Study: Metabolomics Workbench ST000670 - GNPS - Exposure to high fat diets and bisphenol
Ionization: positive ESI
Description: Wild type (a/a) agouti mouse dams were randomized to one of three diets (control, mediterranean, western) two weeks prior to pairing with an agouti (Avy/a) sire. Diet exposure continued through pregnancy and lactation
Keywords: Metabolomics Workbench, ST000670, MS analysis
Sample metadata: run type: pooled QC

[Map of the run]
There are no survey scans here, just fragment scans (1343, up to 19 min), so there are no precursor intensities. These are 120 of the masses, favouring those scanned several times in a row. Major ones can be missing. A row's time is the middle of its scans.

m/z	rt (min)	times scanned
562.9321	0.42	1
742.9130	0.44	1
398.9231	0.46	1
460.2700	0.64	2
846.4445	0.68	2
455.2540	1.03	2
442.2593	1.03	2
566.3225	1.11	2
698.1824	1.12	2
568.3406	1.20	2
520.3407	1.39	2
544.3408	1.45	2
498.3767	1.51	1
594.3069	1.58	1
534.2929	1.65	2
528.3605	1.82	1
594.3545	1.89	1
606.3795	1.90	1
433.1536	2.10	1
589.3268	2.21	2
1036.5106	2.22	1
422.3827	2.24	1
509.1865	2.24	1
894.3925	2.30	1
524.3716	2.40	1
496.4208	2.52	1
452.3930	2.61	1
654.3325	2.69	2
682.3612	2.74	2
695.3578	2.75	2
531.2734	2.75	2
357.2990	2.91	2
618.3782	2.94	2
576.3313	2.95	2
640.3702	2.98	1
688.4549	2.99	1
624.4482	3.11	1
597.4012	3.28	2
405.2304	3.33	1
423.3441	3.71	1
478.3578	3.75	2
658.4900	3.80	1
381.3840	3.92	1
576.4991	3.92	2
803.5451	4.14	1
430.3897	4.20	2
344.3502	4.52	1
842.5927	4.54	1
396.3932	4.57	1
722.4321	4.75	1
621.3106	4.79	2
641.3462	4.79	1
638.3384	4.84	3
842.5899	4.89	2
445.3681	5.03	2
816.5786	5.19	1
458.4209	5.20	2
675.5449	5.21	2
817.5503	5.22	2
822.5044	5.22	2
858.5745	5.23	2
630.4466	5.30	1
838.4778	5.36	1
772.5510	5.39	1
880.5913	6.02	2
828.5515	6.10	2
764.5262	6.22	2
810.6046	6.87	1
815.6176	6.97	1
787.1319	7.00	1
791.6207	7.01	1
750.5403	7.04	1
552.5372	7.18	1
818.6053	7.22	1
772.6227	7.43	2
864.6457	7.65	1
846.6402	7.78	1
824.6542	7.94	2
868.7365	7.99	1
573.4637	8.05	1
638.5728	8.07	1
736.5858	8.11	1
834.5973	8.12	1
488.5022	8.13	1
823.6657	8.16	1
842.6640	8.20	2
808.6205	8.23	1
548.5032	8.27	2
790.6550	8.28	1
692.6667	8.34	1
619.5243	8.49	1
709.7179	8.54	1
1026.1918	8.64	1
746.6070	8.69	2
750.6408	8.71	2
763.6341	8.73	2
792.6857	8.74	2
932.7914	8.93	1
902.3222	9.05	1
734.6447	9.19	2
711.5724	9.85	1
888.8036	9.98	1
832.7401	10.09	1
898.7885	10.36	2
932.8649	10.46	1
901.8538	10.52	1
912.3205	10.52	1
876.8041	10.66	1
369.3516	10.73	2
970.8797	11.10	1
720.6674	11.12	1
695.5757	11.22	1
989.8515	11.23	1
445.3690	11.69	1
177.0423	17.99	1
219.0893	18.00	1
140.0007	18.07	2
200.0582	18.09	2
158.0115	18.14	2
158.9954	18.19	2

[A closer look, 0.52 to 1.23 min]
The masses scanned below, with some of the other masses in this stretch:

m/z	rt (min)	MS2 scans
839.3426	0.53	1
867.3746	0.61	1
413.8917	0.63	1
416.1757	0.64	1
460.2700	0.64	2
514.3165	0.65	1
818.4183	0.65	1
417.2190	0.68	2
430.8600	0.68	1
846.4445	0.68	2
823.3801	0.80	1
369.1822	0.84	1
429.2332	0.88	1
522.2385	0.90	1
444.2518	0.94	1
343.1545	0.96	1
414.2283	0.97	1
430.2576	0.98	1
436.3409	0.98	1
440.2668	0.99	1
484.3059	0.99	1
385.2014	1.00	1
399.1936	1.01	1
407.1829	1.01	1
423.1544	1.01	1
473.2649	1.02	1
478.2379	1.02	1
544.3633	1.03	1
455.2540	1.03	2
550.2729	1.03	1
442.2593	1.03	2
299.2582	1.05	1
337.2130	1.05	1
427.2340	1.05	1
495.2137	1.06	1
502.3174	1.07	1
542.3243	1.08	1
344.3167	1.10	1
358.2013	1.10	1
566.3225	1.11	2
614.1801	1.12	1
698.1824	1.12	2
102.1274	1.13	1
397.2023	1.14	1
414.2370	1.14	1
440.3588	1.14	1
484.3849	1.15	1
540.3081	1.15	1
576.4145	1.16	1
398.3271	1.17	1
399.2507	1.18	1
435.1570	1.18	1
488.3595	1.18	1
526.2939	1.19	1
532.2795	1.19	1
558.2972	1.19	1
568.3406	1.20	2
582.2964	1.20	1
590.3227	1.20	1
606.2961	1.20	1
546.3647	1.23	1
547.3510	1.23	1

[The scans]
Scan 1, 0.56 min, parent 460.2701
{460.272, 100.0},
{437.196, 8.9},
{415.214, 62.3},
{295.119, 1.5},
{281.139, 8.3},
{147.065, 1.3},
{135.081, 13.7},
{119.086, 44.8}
Best ion formula, uncertain: C26H38NO6+. Confidence 0.59.
Peaks:
  460.272 = C26H38NO6+ precursor
  415.214 = C24H31O6+ loss of C2H7N
  281.139 = C15H21O5+
  135.081 = C9H11O+
  119.086 = C9H11+

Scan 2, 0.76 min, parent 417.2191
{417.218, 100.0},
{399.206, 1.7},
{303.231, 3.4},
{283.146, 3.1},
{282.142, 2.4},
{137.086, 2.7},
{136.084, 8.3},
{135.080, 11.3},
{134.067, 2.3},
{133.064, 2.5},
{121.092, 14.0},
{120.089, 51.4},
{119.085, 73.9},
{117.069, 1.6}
Fragments with one fitting formula: 119.085 C9H11+. Candidate ion formulas, none certain: C23H30FN2O4+, score 0.66; C26H29N2O3+, score 0.29. If right, neutral C23H29FN2O4, [M+H]+.

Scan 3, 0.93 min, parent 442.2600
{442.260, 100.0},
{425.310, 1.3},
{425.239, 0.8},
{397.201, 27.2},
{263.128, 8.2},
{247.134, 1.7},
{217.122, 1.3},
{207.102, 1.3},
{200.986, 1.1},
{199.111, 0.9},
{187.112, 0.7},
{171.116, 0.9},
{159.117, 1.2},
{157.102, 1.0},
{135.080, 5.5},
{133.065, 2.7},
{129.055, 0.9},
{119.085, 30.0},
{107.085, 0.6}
Best ion formula, uncertain: C26H36NO5+. Confidence 0.56.
Peaks:
  442.260 = C26H36NO5+ precursor
  397.201 = C24H29O5+ loss of C2H7N
  263.128 = C15H19O4+
  247.134 = C15H19O3+
  217.122 = C14H17O2+
  207.102 = C12H15O3+
  159.117 = C12H15+
  135.080 = C9H11O+
  133.065 = C9H9O+
  119.085 = C9H11+

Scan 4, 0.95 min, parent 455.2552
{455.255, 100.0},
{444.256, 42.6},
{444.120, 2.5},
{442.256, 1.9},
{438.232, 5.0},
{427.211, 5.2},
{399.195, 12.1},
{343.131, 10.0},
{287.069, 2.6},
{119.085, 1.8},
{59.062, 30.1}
Ion formula C26H35N2O5+; adduct and structure open. Another ion of the same compound would help confirm this.

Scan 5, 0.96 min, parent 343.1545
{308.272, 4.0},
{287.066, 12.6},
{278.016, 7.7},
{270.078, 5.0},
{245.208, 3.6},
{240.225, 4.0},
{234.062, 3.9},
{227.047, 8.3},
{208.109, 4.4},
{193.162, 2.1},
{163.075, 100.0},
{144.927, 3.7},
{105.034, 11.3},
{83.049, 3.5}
Tentatively Di(propylene glycol) dibenzoate, CC(COCC(C)OC(=O)c1ccccc1)OC(=O)c1ccccc1 or a related isomer (C20H22O5, [M+H]+). A better scan would help confirm this. Confidence 0.68.
Peaks:
  163.075 = C10H11O2+
  105.034 = C7H5O+
Structure candidates for C20H22O5 [M+H]+, most likely first:
  0.28 Di(propylene glycol) dibenzoate, CC(COCC(C)OC(=O)c1ccccc1)OC(=O)c1ccccc1
  0.03 2-(2-benzoyloxypropoxy)propyl benzoate, CC(COC(=O)c1ccccc1)OCC(C)OC(=O)c1ccccc1
  0.03 3-(3-benzoyloxypropoxy)propyl benzoate, O=C(OCCCOCCCOC(=O)c1ccccc1)c1ccccc1
  0.66 other

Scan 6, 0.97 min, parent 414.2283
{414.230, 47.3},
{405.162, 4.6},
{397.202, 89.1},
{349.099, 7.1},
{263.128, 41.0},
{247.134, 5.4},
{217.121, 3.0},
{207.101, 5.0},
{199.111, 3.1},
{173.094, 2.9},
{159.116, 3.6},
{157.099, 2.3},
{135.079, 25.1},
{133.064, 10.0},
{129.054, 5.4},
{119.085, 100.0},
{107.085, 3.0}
Ion formula C24H32NO5+; adduct and structure open. Confidence 0.99.
Peaks:
  414.230 = C24H32NO5+ precursor
  397.202 = C24H29O5+ loss of NH3
  263.128 = C15H19O4+
  247.134 = C15H19O3+
  207.101 = C12H15O3+
  135.079 = C9H11O+
  133.064 = C9H9O+
  129.054 = C6H9O3+
  119.085 = C9H11+

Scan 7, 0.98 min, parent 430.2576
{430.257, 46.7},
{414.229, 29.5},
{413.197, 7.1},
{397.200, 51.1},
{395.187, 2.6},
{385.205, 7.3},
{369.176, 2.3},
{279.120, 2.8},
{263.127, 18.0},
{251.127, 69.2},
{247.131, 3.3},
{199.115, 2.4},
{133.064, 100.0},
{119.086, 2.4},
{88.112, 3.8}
Candidate ion formulas, none certain: C25H36NO5+, score 0.23.

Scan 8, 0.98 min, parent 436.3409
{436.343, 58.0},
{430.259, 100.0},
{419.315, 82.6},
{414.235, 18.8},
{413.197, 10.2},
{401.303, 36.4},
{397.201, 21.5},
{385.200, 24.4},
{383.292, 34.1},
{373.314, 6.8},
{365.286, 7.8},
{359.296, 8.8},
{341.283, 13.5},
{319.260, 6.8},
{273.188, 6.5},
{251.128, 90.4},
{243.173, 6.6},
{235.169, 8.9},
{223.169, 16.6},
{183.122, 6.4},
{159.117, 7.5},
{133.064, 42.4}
Best ion formula, uncertain: C26H46NO4+. A better scan would help confirm this. Confidence 0.76.
Peaks:
  436.343 = C26H46NO4+ precursor
  419.315 = C26H43O4+ loss of NH3
  401.303 = C26H41O3+ loss of H2O + NH3
  383.292 = C26H39O2+ loss of 2 H2O + NH3
  365.286 = C26H37O+
  359.296 = C24H39O2+ loss of C2H7NO2
  341.283 = C24H37O+
  251.128 = C14H19O4+
  235.169 = C15H23O2+
  223.169 = C14H23O2+
  159.117 = C12H15+
  133.064 = C9H9O+

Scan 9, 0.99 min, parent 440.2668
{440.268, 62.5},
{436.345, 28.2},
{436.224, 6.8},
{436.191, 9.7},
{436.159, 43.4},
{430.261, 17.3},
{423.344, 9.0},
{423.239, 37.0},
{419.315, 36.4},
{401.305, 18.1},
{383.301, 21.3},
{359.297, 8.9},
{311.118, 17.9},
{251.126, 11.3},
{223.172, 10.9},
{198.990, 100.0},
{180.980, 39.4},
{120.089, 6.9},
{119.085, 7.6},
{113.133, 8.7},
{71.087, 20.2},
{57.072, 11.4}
[M+NH4]+ of C20H38O7S; best candidate, uncertain: Docusate, CCCCC(CC)COC(=O)CC(C(=O)OCC(CC)CCCC)S(=O)(=O)O.

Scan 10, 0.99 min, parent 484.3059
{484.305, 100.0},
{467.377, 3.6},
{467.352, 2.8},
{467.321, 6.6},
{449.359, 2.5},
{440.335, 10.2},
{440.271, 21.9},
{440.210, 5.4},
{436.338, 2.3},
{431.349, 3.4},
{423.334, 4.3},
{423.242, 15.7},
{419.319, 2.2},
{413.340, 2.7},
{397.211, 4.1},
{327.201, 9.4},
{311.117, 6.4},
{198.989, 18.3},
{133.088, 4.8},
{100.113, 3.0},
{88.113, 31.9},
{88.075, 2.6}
Fragments with one fitting formula: 100.113 C6H14N+, 88.113 C5H14N+, 88.075 C4H10NO+.

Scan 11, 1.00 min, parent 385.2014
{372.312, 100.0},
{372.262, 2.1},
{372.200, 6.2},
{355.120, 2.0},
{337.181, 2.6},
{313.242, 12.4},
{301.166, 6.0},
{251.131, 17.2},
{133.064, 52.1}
Ion formula C23H29O5+; adduct and structure open. A better scan would help confirm this. Much of the strong signal is not assigned to this ion.

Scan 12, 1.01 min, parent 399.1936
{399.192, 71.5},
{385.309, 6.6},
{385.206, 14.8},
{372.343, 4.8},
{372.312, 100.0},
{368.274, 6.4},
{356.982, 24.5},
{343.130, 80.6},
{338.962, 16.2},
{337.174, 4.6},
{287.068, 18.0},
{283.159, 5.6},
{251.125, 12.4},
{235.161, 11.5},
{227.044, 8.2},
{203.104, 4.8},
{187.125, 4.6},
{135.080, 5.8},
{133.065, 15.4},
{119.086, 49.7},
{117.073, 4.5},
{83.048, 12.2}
Precursor loses C4H8 to 343.130. Fragments with one fitting formula: 119.086 C9H11+.

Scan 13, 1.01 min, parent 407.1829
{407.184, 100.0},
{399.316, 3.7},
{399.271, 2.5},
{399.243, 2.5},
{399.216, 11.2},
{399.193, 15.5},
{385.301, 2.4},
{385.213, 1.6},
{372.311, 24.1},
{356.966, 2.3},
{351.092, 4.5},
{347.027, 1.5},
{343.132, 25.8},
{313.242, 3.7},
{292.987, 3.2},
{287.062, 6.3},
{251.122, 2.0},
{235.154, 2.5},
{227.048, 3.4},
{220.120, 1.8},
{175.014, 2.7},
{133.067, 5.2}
Ion formula C23H28NaO5+; adduct and structure open. Another ion of the same compound would help confirm this.

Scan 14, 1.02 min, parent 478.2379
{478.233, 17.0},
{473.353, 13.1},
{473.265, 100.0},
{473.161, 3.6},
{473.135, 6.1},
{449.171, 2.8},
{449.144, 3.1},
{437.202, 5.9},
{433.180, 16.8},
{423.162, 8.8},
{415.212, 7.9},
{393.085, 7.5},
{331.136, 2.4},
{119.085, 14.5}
Precursor loses C2H7N to 433.180. Fragments with one fitting formula: 119.085 C9H11+.

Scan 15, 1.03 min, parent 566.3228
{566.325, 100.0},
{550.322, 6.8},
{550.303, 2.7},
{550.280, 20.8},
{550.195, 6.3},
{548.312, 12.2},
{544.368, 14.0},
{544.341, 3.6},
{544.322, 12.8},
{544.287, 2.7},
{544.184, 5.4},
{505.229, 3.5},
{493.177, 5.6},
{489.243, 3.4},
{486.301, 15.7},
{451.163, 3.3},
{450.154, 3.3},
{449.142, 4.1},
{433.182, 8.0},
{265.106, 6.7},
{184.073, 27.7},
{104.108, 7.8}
Ion formula C28H50NNaO7P+; adduct and structure open. A better scan would help confirm this.

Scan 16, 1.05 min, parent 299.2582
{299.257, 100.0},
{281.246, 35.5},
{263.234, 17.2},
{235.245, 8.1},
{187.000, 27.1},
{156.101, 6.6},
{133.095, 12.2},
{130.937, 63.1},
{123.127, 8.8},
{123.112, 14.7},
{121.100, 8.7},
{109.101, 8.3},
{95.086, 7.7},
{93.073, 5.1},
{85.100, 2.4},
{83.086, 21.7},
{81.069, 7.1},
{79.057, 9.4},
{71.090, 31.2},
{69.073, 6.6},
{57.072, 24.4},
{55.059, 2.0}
C18H35O3+; most likely C18H34O3 as [M+H]+. No structure assigned.

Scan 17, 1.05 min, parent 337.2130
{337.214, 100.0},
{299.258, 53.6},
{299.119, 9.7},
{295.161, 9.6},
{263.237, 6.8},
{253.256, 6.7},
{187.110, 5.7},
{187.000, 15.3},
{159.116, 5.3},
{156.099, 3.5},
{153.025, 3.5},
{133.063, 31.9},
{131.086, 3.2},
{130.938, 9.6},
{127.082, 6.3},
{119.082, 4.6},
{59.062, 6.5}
Comes out with scan 16, and the two masses fit one molecule, C18H34O3, as [M+H]+ there and [M+K]+ here. That would make the ion C18H34KO3+.

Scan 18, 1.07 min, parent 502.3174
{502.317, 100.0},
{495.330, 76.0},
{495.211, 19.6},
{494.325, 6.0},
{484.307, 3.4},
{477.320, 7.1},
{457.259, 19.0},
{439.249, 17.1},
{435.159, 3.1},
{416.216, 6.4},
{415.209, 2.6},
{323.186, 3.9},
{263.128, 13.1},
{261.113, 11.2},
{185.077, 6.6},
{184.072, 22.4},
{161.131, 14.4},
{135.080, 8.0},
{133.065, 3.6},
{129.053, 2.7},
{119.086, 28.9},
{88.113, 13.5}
Precursor loses C2H7N to 457.259. Fragments with one fitting formula: 119.086 C9H11+, 88.113 C5H14N+.

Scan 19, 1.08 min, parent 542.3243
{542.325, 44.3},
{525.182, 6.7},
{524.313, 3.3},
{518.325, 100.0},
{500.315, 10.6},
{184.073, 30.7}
Ion formula C28H49NO7P+; adduct and structure open.

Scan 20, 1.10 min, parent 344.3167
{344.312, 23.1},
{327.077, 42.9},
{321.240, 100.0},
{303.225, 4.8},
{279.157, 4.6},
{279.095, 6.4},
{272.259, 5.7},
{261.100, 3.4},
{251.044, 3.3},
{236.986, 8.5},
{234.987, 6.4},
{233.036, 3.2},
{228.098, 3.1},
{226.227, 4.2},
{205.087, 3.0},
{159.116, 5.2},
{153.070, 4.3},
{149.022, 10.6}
Best ion formula, uncertain: C20H42NO3+. A better scan would help confirm this. Much of the strong signal is not assigned to this ion.

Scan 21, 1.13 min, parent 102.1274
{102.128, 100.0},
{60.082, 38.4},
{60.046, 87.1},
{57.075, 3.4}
Best ion formula, uncertain: C6H16N+.

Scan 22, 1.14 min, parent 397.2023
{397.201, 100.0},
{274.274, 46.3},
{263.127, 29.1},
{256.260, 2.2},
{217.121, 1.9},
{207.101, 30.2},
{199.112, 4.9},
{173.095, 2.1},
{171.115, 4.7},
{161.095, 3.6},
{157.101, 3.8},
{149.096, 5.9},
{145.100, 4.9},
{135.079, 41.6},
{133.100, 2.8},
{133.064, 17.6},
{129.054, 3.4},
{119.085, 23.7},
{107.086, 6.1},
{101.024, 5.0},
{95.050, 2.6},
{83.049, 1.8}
Best ion formula, uncertain: C24H29O5+. Confidence 0.58.
Peaks:
  397.201 = C24H29O5+ precursor
  263.127 = C15H19O4+
  217.121 = C14H17O2+
  207.101 = C12H15O3+
  199.112 = C14H15O+
  171.115 = C13H15+
  161.095 = C11H13O+
  157.101 = C12H13+
  149.096 = C10H13O+
  135.079 = C9H11O+
  133.100 = C10H13+
  133.064 = C9H9O+
  129.054 = C6H9O3+
  119.085 = C9H11+
  107.086 = C8H11+
  101.024 = C4H5O3+
  95.050 = C6H7O+
Structure candidates for C24H30O6 [M+H-H2O]+, most likely first:
  0.10 Dimethyldibenzylidene sorbitol, Cc1ccc(C2OC3COC(c4ccc(C)c(C)c4)OC3C(C(O)CO)O2)cc1C
  0.03 Cc1cc(C)cc(C2OC3COC(c4cc(C)cc(C)c4)OC3C(C(O)CO)O2)c1
  0.87 other

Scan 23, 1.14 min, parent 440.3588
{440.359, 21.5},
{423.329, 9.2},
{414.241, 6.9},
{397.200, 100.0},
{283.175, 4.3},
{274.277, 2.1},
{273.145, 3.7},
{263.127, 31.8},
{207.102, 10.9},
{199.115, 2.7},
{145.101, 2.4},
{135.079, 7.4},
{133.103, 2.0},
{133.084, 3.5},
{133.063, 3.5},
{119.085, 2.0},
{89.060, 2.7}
Best ion formula, uncertain: C22H50NO7+. A better scan would help confirm this. Much of the strong signal is not assigned to this ion.

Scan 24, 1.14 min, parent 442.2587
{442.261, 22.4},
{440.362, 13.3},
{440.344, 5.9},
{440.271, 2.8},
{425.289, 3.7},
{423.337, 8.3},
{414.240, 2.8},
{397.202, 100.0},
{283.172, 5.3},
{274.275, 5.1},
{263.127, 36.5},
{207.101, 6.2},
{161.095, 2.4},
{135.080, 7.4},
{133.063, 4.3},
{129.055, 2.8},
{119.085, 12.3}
Best ion formula, uncertain: C26H36NO5+. Possibly formed in the source. Confidence 0.81.
Peaks:
  442.261 = C26H36NO5+ precursor
  397.202 = C24H29O5+ loss of C2H7N
  263.127 = C15H19O4+
  207.101 = C12H15O3+
  135.080 = C9H11O+
  119.085 = C9H11+

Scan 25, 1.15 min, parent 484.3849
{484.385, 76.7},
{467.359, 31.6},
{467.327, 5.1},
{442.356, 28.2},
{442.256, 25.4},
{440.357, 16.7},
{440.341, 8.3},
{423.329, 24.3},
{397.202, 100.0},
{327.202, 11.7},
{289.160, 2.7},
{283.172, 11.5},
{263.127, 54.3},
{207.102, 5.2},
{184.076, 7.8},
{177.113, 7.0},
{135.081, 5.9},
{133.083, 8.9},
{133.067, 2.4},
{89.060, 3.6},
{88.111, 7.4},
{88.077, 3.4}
Best ion formula, uncertain: C24H54NO8+.

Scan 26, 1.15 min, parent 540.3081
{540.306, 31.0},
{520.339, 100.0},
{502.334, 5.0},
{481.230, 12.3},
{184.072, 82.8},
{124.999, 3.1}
Best ion formula, uncertain: C26H48NNaO7P+.

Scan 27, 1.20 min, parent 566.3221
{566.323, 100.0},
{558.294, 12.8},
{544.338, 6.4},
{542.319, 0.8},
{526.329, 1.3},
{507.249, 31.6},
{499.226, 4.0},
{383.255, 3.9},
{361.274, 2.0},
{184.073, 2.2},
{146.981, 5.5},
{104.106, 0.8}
C28H50NNaO7P+; most likely C28H50NO7P as [M+Na]+. No structure assigned. Confidence 0.97.
Peaks:
  566.323 = C28H50NNaO7P+ precursor
  507.249 = C25H41NaO7P+ loss of C3H9N
  146.981 = C2H5NaO4P+

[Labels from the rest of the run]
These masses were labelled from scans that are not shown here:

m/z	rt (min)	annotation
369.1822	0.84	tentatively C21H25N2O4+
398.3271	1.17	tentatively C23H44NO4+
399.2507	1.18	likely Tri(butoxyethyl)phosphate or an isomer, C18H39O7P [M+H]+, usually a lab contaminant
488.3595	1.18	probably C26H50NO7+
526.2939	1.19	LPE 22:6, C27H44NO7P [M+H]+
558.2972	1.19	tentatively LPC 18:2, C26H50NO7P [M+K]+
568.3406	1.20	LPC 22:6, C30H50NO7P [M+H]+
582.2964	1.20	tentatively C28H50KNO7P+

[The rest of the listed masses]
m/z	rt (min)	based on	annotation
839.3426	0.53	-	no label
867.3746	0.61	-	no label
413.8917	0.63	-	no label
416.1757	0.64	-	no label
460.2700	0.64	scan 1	tentatively C26H38NO6+
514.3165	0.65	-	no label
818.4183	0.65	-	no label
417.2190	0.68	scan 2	no label
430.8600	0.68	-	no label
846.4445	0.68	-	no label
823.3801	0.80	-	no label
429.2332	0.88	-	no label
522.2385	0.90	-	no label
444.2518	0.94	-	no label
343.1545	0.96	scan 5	tentatively Di(propylene glycol) dibenzoate or an isomer, C20H22O5 [M+H]+, usually a lab contaminant
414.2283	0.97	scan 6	C24H32NO5+
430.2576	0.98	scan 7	no label
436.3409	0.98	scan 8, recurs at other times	tentatively C26H46NO4+ (perhaps background, or a peak's tail)
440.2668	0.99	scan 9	tentatively Docusate, C20H38O7S [M+NH4]+, usually a lab contaminant
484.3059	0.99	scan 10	no label
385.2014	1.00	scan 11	probably C23H29O5+ (the spectrum may be mixed)
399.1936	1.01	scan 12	no label
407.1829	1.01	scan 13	probably C23H28NaO5+
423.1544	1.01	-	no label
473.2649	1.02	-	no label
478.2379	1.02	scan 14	no label
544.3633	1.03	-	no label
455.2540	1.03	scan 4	probably C26H35N2O5+
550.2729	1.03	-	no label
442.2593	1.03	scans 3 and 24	tentatively C26H36NO5+
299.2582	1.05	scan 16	probably C18H34O3 [M+H]+
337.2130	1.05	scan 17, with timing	probably [M+K]+ of the molecule that gives 299.2582 (C18H34O3)
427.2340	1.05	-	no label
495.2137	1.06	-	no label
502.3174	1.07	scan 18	no label
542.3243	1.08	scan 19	probably C28H49NO7P+
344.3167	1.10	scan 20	tentatively C20H42NO3+ (the spectrum may be mixed)
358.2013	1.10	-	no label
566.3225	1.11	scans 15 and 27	probably C28H50NO7P [M+Na]+
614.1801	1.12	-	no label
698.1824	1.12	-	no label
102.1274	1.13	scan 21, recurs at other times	tentatively C6H16N+ (perhaps background, or a peak's tail)
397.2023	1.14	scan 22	tentatively C24H29O5+
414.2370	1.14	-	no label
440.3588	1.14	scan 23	tentatively C22H50NO7+ (the spectrum may be mixed)
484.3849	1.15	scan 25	tentatively C24H54NO8+
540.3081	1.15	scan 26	tentatively C26H48NNaO7P+
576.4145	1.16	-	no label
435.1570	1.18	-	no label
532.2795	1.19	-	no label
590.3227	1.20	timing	probably [M+Na]+ of the molecule that gives 568.3406 (LPC 22:6)
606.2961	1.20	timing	probably [M+K]+ of the molecule that gives 568.3406 (LPC 22:6)
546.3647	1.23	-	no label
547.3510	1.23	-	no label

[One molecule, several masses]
- At 1.05 min, 2 masses probably come from one molecule, C18H34O3: 299.2582 [M+H]+ and 337.2130 [M+K]+.
- At 1.20 min, 3 masses probably come from one molecule, LPC 22:6 (C30H50NO7P): 568.3406 [M+H]+, 590.3227 [M+Na]+ and 606.2961 [M+K]+.